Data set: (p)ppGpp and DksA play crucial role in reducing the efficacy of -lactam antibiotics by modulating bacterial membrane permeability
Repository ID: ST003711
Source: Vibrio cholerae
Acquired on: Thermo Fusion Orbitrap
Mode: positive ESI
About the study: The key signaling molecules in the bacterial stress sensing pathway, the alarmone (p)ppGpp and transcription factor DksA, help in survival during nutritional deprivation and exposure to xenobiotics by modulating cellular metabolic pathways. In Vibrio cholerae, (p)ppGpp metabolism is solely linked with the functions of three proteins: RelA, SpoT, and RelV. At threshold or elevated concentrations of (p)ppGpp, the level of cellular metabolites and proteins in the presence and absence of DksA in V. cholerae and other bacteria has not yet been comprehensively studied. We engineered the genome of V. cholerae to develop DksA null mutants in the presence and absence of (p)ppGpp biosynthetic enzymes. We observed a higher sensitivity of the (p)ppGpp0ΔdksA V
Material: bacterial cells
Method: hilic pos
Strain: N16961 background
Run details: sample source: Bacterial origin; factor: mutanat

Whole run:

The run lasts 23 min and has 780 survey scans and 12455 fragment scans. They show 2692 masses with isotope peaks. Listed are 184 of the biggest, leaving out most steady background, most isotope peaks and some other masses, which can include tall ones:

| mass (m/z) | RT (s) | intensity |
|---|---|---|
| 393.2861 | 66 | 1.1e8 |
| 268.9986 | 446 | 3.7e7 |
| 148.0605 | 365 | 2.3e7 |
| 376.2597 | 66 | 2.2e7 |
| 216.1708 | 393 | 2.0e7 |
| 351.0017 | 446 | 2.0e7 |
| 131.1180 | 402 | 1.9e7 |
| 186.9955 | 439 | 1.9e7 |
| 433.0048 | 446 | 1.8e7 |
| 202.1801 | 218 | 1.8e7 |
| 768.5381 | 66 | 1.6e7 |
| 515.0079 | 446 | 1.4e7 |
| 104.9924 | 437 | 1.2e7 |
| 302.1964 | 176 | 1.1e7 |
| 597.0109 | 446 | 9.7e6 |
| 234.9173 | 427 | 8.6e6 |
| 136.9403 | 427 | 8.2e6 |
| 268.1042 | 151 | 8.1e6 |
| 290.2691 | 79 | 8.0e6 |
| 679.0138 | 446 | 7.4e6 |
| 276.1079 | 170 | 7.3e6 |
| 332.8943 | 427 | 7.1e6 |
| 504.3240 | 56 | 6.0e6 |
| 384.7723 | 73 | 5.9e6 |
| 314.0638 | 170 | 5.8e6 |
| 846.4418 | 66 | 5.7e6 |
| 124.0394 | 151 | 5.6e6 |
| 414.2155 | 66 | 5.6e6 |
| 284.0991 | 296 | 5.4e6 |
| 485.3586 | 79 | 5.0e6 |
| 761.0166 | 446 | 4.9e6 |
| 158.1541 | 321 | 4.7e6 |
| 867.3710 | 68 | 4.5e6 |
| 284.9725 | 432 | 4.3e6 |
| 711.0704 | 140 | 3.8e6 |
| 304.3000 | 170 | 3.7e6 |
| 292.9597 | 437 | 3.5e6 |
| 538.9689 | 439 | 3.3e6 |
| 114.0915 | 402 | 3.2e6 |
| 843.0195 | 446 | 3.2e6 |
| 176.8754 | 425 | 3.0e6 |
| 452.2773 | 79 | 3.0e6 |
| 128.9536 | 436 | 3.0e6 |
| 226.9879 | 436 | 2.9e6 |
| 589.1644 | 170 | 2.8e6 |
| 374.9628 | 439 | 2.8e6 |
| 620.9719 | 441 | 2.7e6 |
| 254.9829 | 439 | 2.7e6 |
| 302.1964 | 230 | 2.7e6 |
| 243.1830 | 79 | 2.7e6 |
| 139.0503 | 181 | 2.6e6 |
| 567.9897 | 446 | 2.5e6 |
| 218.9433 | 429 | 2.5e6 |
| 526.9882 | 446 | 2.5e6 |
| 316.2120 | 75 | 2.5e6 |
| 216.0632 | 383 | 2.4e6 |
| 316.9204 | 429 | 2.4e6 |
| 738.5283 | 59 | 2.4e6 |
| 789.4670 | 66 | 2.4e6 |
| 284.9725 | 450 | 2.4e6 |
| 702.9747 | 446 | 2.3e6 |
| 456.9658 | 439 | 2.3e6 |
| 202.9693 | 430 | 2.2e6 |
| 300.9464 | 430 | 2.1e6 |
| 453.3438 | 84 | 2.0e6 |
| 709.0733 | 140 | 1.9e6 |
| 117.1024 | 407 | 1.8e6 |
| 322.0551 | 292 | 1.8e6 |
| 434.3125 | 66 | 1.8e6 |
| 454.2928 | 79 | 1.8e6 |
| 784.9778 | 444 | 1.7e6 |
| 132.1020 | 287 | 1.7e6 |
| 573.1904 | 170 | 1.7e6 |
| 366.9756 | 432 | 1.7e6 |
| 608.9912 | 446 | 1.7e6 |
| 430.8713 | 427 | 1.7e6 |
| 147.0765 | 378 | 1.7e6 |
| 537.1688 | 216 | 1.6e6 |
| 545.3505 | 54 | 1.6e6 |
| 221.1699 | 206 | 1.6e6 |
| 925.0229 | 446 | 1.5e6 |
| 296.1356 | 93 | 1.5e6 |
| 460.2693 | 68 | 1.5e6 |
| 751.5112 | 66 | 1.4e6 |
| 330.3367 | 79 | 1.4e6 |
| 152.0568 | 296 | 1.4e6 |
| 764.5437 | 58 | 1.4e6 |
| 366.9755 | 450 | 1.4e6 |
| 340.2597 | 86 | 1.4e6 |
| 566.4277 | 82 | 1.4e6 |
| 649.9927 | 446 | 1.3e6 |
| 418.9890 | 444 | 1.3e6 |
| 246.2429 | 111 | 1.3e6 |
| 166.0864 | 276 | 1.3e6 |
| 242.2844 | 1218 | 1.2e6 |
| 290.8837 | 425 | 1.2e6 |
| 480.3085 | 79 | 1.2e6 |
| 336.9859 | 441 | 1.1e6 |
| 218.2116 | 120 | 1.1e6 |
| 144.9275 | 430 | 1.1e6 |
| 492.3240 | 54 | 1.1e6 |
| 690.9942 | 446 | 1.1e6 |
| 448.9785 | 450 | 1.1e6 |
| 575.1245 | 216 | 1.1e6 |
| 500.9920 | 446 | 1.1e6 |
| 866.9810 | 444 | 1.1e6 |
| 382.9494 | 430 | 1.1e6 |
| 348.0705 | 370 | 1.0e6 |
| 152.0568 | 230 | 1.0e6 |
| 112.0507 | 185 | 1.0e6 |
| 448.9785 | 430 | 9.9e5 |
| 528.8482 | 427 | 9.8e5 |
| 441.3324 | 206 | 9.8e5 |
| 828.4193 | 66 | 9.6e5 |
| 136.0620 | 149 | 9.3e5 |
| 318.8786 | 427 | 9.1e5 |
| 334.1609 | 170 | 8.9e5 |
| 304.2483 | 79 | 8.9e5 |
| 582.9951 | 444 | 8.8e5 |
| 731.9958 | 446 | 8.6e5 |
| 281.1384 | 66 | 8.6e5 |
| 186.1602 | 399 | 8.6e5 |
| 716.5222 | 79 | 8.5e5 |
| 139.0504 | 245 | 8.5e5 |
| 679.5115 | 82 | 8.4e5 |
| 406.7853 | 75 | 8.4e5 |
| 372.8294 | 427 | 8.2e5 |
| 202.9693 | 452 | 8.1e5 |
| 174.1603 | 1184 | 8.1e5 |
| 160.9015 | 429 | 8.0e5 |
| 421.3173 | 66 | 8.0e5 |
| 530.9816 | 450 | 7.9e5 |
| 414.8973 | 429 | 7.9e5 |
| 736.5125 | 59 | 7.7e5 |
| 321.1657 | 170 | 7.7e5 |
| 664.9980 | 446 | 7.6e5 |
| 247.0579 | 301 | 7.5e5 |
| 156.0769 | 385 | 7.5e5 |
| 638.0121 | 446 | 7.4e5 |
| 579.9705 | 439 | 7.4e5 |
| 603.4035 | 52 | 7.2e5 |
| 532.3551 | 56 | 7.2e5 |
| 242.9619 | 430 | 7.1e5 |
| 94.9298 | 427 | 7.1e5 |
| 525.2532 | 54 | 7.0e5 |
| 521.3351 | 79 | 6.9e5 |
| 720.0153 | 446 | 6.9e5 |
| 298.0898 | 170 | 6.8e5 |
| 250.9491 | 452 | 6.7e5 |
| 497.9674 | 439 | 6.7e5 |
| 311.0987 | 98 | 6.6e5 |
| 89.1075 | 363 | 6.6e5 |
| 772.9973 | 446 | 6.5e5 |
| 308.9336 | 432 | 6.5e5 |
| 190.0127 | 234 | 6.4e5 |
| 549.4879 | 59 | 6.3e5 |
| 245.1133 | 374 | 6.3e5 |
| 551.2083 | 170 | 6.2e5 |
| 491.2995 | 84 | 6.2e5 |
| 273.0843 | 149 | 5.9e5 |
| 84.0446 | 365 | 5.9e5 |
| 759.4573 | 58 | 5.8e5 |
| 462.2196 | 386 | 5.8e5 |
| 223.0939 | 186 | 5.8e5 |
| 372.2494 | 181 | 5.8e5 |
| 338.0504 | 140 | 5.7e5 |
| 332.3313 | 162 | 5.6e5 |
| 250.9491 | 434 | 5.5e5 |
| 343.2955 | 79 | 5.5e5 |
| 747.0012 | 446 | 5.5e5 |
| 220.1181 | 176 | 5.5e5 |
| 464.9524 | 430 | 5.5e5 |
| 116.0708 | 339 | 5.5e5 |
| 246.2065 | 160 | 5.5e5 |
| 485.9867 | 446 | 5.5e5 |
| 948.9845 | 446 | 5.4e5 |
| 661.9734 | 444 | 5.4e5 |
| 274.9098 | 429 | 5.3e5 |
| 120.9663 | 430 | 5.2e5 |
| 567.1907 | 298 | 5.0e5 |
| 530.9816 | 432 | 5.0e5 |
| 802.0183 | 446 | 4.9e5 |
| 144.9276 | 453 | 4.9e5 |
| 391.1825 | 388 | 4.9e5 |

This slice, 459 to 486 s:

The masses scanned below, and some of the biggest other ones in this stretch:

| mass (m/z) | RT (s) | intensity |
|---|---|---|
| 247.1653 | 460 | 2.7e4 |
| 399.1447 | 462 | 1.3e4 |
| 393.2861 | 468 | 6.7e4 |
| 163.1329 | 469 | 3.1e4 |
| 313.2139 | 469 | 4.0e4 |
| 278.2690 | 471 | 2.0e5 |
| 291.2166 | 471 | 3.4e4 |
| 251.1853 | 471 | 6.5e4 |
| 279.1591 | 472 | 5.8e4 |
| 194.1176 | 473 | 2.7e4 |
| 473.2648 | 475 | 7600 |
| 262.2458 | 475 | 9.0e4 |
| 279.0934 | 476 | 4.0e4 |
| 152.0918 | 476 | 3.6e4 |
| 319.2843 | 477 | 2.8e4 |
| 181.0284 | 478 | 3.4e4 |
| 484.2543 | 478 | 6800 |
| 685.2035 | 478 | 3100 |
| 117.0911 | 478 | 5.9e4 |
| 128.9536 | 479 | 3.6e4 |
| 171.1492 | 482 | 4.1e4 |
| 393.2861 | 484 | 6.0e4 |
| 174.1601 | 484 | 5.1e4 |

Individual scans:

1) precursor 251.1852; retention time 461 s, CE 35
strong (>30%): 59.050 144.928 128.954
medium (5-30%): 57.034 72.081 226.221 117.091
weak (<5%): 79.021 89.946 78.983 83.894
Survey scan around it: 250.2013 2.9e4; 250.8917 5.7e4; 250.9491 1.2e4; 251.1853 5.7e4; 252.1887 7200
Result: Likely formula C12H26O5 ([M+H]+, ion C12H27O5+). Confidence 0.96. Likely class: Organooxygen compounds.
Peaks:
  117.091 C6H13O2+
  59.050 C3H7O+
  57.034 C3H5O+
Structure candidates for C12H26O5 [M+H]+, most likely first:
  Tetrapropylene glycol, CC(O)COC(C)COC(C)COC(C)CO: 0.45
  CC(O)COC(C)COCC(C)OCC(C)O: 0.07
  3-[3-[3-(3-hydroxypropoxy)propoxy]propoxy]propan-1-ol, OCCCOCCCOCCCOCCCO: 0.06
  other: 0.42

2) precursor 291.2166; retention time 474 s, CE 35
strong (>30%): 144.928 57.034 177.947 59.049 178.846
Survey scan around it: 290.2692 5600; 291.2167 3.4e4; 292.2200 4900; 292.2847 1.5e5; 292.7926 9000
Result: Ion formula probably C15H31O5+. Some main peaks are unassigned, so the spectrum may be mixed.

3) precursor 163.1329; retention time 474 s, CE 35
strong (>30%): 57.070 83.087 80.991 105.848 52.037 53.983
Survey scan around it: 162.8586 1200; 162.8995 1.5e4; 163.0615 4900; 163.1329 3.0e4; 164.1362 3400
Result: Ion formula probably C8H19O3+. Some main peaks are unassigned, so the spectrum may be mixed.

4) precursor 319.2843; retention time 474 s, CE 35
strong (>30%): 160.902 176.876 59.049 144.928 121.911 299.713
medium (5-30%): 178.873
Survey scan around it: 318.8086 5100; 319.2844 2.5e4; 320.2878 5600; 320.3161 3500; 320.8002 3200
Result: Ion formula probably C18H39O4+. This ion alone may not settle the call. Some main peaks are unassigned, so the spectrum may be mixed.

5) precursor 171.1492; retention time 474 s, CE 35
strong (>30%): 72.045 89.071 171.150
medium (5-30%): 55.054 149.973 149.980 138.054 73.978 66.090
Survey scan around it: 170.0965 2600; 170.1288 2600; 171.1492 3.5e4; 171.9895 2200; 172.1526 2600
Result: Likely formula C9H18N2O ([M+H]+, ion C9H19N2O+). Confidence 0.95.
Peaks:
  171.150 precursor
  89.071 C3H9N2O+ (loss of C6H10)
  72.045 C3H6NO+ (loss of C6H13N)
  55.054 C4H7+
Structure candidates for C9H18N2O [M+H]+, most likely first:
  3-Cyclohexyl-1,1-dimethylurea, CN(C)C(=O)NC1CCCCC1: 0.28
  N,N,4,4,6-pentamethyl-5,6-dihydro-1,3-oxazin-2-amine, CC1CC(C)(C)N=C(N(C)C)O1: 0.04
  other: 0.68

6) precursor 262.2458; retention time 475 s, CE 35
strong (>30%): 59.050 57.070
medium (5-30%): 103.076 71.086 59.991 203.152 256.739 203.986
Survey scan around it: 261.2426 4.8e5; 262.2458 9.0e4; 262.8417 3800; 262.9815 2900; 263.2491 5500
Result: Likely formula C15H32O3 ([M+H]+, ion C15H33O3+). The selected precursor is its M+1 isotope peak. Confidence 0.90.

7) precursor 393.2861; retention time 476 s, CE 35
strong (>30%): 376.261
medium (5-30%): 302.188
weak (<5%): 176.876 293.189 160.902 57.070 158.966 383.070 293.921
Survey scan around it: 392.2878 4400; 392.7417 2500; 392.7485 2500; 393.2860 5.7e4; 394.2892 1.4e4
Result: [M+NH4]+ of C21H33N3O3; a weak lead is CC(C)(C)C(=O)Nc1cc(NC(=O)C(C)(C)C)cc(NC(=O)C(C)(C)C)c1 or something close to it. Confidence 0.51. Likely class: Benzene and substituted derivatives.
Peaks:
  376.261 C21H34N3O3+ (loss of NH3)
  293.189 C16H25N2O3+
  57.070 C4H9+
Structure candidates for C21H33N3O3 [M+NH4]+, most likely first:
  CC(C)(C)C(=O)Nc1cc(NC(=O)C(C)(C)C)cc(NC(=O)C(C)(C)C)c1: 0.42
  other: 0.58

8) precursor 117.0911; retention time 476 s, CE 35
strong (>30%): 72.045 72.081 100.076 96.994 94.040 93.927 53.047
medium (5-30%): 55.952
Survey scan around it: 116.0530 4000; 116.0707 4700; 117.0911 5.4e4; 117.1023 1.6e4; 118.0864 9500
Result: Ion formula probably C6H13O2+. Possibly formed in the source. Some main peaks are unassigned, so the spectrum may be mixed.

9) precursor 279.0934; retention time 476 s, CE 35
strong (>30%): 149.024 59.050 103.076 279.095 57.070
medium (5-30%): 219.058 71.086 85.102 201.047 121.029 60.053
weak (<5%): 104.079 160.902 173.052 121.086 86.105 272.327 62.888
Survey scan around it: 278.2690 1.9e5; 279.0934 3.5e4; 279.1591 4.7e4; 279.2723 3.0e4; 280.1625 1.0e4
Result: Ion formula probably C18H16OP+. The spectrum may be mixed.

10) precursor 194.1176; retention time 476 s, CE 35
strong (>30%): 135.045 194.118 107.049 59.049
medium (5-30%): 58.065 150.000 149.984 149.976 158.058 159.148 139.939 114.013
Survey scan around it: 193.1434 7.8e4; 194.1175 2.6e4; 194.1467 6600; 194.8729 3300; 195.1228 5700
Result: Ion formula C11H16NO2+; adduct and structure open. Confidence 1.00.
Peaks:
  194.118 precursor
  135.045 C8H7O2+ (loss of C3H9N)
  107.049 C7H7O+ (loss of C4H9NO)
  59.049 C3H7O+
  58.065 C3H8N+
Structure candidates for C11H16NO2 [M]+, most likely first:
  (4-carboxyphenyl)methyl-trimethylazanium, C[N+](C)(C)Cc1ccc(C(=O)O)cc1: 0.33
  other: 0.67

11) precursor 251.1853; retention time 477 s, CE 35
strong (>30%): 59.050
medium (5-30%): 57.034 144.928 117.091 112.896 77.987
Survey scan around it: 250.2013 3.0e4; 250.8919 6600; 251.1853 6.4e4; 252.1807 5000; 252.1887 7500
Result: [M+H]+ of C12H26O5; a weak lead is Tetrapropylene glycol, CC(O)COC(C)COC(C)COC(C)CO or something close to it. Confidence 0.51. Likely class: Organooxygen compounds.
Peaks:
  117.091 C6H13O2+
  59.050 C3H7O+
  57.034 C3H5O+
Structure candidates for C12H26O5 [M+H]+, most likely first:
  Tetrapropylene glycol, CC(O)COC(C)COC(C)COC(C)CO: 0.32
  CC(O)COCC(C)OC(C)COCC(C)O: 0.07
  1-[2-[2-(2-hydroxypropoxy)propoxy]propoxy]propan-2-ol, CC(O)COCC(C)OCC(C)OCC(C)O: 0.06
  3-[3-[3-(3-hydroxypropoxy)propoxy]propoxy]propan-1-ol, OCCCOCCCOCCCOCCCO: 0.04
  other: 0.51

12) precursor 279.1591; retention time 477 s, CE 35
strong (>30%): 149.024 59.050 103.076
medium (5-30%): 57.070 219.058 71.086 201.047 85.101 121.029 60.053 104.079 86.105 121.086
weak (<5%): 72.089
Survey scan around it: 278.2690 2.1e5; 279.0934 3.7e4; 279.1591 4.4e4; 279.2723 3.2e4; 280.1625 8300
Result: Likely formula C16H22O4 ([M+H]+, ion C16H23O4+). Confidence 0.78. Likely class: Benzene and substituted derivatives. The spectrum may be mixed.
Peaks:
  149.024 C8H5O3+
  121.086 C5H13O3+
  121.029 C7H5O2+
  103.076 C5H11O2+
  85.101 C6H13+
  71.086 C5H11+
  59.050 C3H7O+
  57.070 C4H9+
Structure candidates for C16H22O4 [M+H]+, most likely first:
  Octyl hydrogen phthalate, CCCCCCCCOC(=O)c1ccccc1C(=O)O: 0.16
  Diisobutyl phthalate, CC(C)COC(=O)c1ccccc1C(=O)OCC(C)C: 0.08
  Dibutyl phthalate, CCCCOC(=O)c1ccccc1C(=O)OCCCC: 0.06
  other: 0.70

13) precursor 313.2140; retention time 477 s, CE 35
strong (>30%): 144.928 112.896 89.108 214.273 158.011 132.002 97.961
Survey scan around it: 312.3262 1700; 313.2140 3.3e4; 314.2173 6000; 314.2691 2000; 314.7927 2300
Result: Ion formula C16H34KO3+; adduct and structure open. This ion alone may not settle the call. Some main peaks are unassigned, so the spectrum may be mixed.

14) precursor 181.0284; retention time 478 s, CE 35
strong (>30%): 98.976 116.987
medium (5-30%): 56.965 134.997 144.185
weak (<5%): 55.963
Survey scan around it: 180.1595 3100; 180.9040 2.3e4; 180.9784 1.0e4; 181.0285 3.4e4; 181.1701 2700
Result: Reads as inorganic or metal-containing ion. Confidence 0.80. The spectrum may be mixed.

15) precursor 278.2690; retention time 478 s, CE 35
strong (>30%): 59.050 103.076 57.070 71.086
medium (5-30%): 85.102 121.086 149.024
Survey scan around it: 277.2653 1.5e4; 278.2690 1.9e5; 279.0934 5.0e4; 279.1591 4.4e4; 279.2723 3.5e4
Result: [M+NH4]+ of C15H32O3; a weak lead is 1-[2-(2-methoxyethoxy)ethoxy]decane, CCCCCCCCCCOCCOCCOC or something close to it. Confidence 0.52. Likely class: Organooxygen compounds.
Peaks:
  121.086 C5H13O3+
  103.076 C5H11O2+
  85.102 C6H13+
  71.086 C5H11+
  59.050 C3H7O+
  57.070 C4H9+

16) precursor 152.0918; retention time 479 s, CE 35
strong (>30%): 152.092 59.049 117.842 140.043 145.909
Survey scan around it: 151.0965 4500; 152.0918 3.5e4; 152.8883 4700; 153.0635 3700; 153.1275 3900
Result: Ion formula probably C5H14NO4+.

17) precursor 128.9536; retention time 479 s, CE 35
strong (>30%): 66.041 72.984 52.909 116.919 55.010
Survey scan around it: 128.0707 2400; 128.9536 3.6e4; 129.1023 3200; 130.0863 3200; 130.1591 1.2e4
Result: Reads as inorganic or metal-containing ion. Confidence 0.65.

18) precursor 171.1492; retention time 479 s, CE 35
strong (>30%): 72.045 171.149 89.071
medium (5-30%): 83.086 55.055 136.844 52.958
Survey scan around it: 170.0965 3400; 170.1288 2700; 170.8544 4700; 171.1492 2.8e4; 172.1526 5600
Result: Likely formula C9H18N2O ([M+H]+, ion C9H19N2O+). Confidence 0.88.
Peaks:
  171.149 precursor
  89.071 C3H9N2O+ (loss of C6H10)
  83.086 C6H11+ (loss of C3H8N2O)
  72.045 C3H6NO+ (loss of C6H13N)
  55.055 C4H7+
Structure candidates for C9H18N2O [M+H]+, most likely first:
  3-Cyclohexyl-1,1-dimethylurea, CN(C)C(=O)NC1CCCCC1: 0.14
  other: 0.86

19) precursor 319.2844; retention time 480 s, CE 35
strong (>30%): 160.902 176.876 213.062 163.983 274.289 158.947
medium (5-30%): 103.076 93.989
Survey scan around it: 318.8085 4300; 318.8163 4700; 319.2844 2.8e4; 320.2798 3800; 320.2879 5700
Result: Ion formula probably C18H39O4+. This ion alone may not settle the call. Some main peaks are unassigned, so the spectrum may be mixed.

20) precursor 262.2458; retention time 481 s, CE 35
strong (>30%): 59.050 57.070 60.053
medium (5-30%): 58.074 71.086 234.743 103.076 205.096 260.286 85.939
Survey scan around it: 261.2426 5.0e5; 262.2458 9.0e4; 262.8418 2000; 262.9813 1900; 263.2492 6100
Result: Likely formula C15H32O3 ([M+H]+, ion C15H33O3+). The selected precursor is its M+1 isotope peak. Confidence 0.90.

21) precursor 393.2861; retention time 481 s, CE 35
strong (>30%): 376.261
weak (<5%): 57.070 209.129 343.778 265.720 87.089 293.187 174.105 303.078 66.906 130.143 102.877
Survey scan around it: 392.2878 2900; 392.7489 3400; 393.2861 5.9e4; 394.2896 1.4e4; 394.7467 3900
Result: Ion formula probably C21H37N4O3+. Confidence 0.85.
Peaks:
  376.261 C21H34N3O3+ (loss of NH3)
  209.129 C11H17N2O2+
  57.070 C4H9+

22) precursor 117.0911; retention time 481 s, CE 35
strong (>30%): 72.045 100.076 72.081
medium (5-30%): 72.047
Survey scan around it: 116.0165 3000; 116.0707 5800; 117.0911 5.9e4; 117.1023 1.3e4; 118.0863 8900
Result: Likely formula C6H12O2 ([M+H]+, ion C6H13O2+). Some main peaks are unassigned, so the spectrum may be mixed.

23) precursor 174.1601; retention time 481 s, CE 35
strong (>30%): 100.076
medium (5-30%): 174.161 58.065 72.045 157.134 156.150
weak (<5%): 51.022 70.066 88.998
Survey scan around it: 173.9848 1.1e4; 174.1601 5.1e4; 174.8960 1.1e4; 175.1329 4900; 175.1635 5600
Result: Tentatively N-[3-(3-aminopropylamino)propyl]acetamide, CC(=O)NCCCNCCCN (C8H19N3O, [M+H]+). Confidence 0.52.
Peaks:
  174.161 precursor
  157.134 C8H17N2O+ (loss of NH3)
  156.150 C8H18N3+ (loss of H2O)
  100.076 C5H10NO+ (loss of C3H10N2)
  72.045 C3H6NO+
  70.066 C4H8N+
  58.065 C3H8N+
  51.022 C4H3+
Structure candidates for C8H19N3O [M+H]+, most likely first:
  N-[3-(3-aminopropylamino)propyl]acetamide, CC(=O)NCCCNCCCN: 0.52
  other: 0.48

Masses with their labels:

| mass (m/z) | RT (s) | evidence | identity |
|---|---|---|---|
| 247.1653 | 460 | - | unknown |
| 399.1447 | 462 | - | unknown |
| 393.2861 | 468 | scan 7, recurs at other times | tentatively CC(C)(C)C(=O)Nc1cc(NC(=O)C(C)(C)C)cc(NC(=O)C(C)(C)C)c1 or an isomer, C21H33N3O3 [M+NH4]+, usually a lab contaminant (perhaps background, or a peak's tail) |
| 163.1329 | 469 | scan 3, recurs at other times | tentatively C8H19O3+ (the spectrum may be mixed) (perhaps background, or a peak's tail) |
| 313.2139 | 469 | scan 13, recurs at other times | probably C16H34KO3+ (the spectrum may be mixed) (perhaps background, or a peak's tail) |
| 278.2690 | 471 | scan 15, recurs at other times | tentatively 1-[2-(2-methoxyethoxy)ethoxy]decane or an isomer, C15H32O3 [M+NH4]+, usually a lab contaminant (perhaps background, or a peak's tail) |
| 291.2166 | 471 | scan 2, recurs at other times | tentatively C15H31O5+ (the spectrum may be mixed) (perhaps background, or a peak's tail) |
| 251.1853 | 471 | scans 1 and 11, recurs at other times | tentatively Tetrapropylene glycol or an isomer, C12H26O5 [M+H]+, usually a lab contaminant (perhaps background, or a peak's tail) |
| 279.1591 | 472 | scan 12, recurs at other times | probably C16H22O4 [M+H]+ (the spectrum may be mixed) (perhaps background, or a peak's tail) |
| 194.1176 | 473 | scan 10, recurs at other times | C11H16NO2+ (perhaps background, or a peak's tail) |
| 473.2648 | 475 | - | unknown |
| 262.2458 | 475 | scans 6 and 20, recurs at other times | perhaps an isotope peak of C15H33O3+ (perhaps background, or a peak's tail) |
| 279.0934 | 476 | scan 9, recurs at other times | tentatively C18H16OP+ (the spectrum may be mixed) (perhaps background, or a peak's tail) |
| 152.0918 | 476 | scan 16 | tentatively C5H14NO4+ |
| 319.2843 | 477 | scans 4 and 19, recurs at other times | tentatively C18H39O4+ (the spectrum may be mixed) (perhaps background, or a peak's tail) |
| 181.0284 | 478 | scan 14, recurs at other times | probably an inorganic or metal-containing ion (perhaps background, or a peak's tail) |
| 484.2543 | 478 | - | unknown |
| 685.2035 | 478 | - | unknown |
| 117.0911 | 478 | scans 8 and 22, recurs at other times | probably C6H12O2 [M+H]+ (the spectrum may be mixed) (perhaps background, or a peak's tail) |
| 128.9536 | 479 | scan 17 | probably an inorganic or metal-containing ion |
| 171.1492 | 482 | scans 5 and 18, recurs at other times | probably C9H18N2O [M+H]+ (perhaps background, or a peak's tail) |
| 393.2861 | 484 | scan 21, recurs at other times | tentatively C21H37N4O3+ (perhaps background, or a peak's tail) |
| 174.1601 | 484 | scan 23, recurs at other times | tentatively N-[3-(3-aminopropylamino)propyl]acetamide, C8H19N3O [M+H]+ (perhaps background, or a peak's tail) |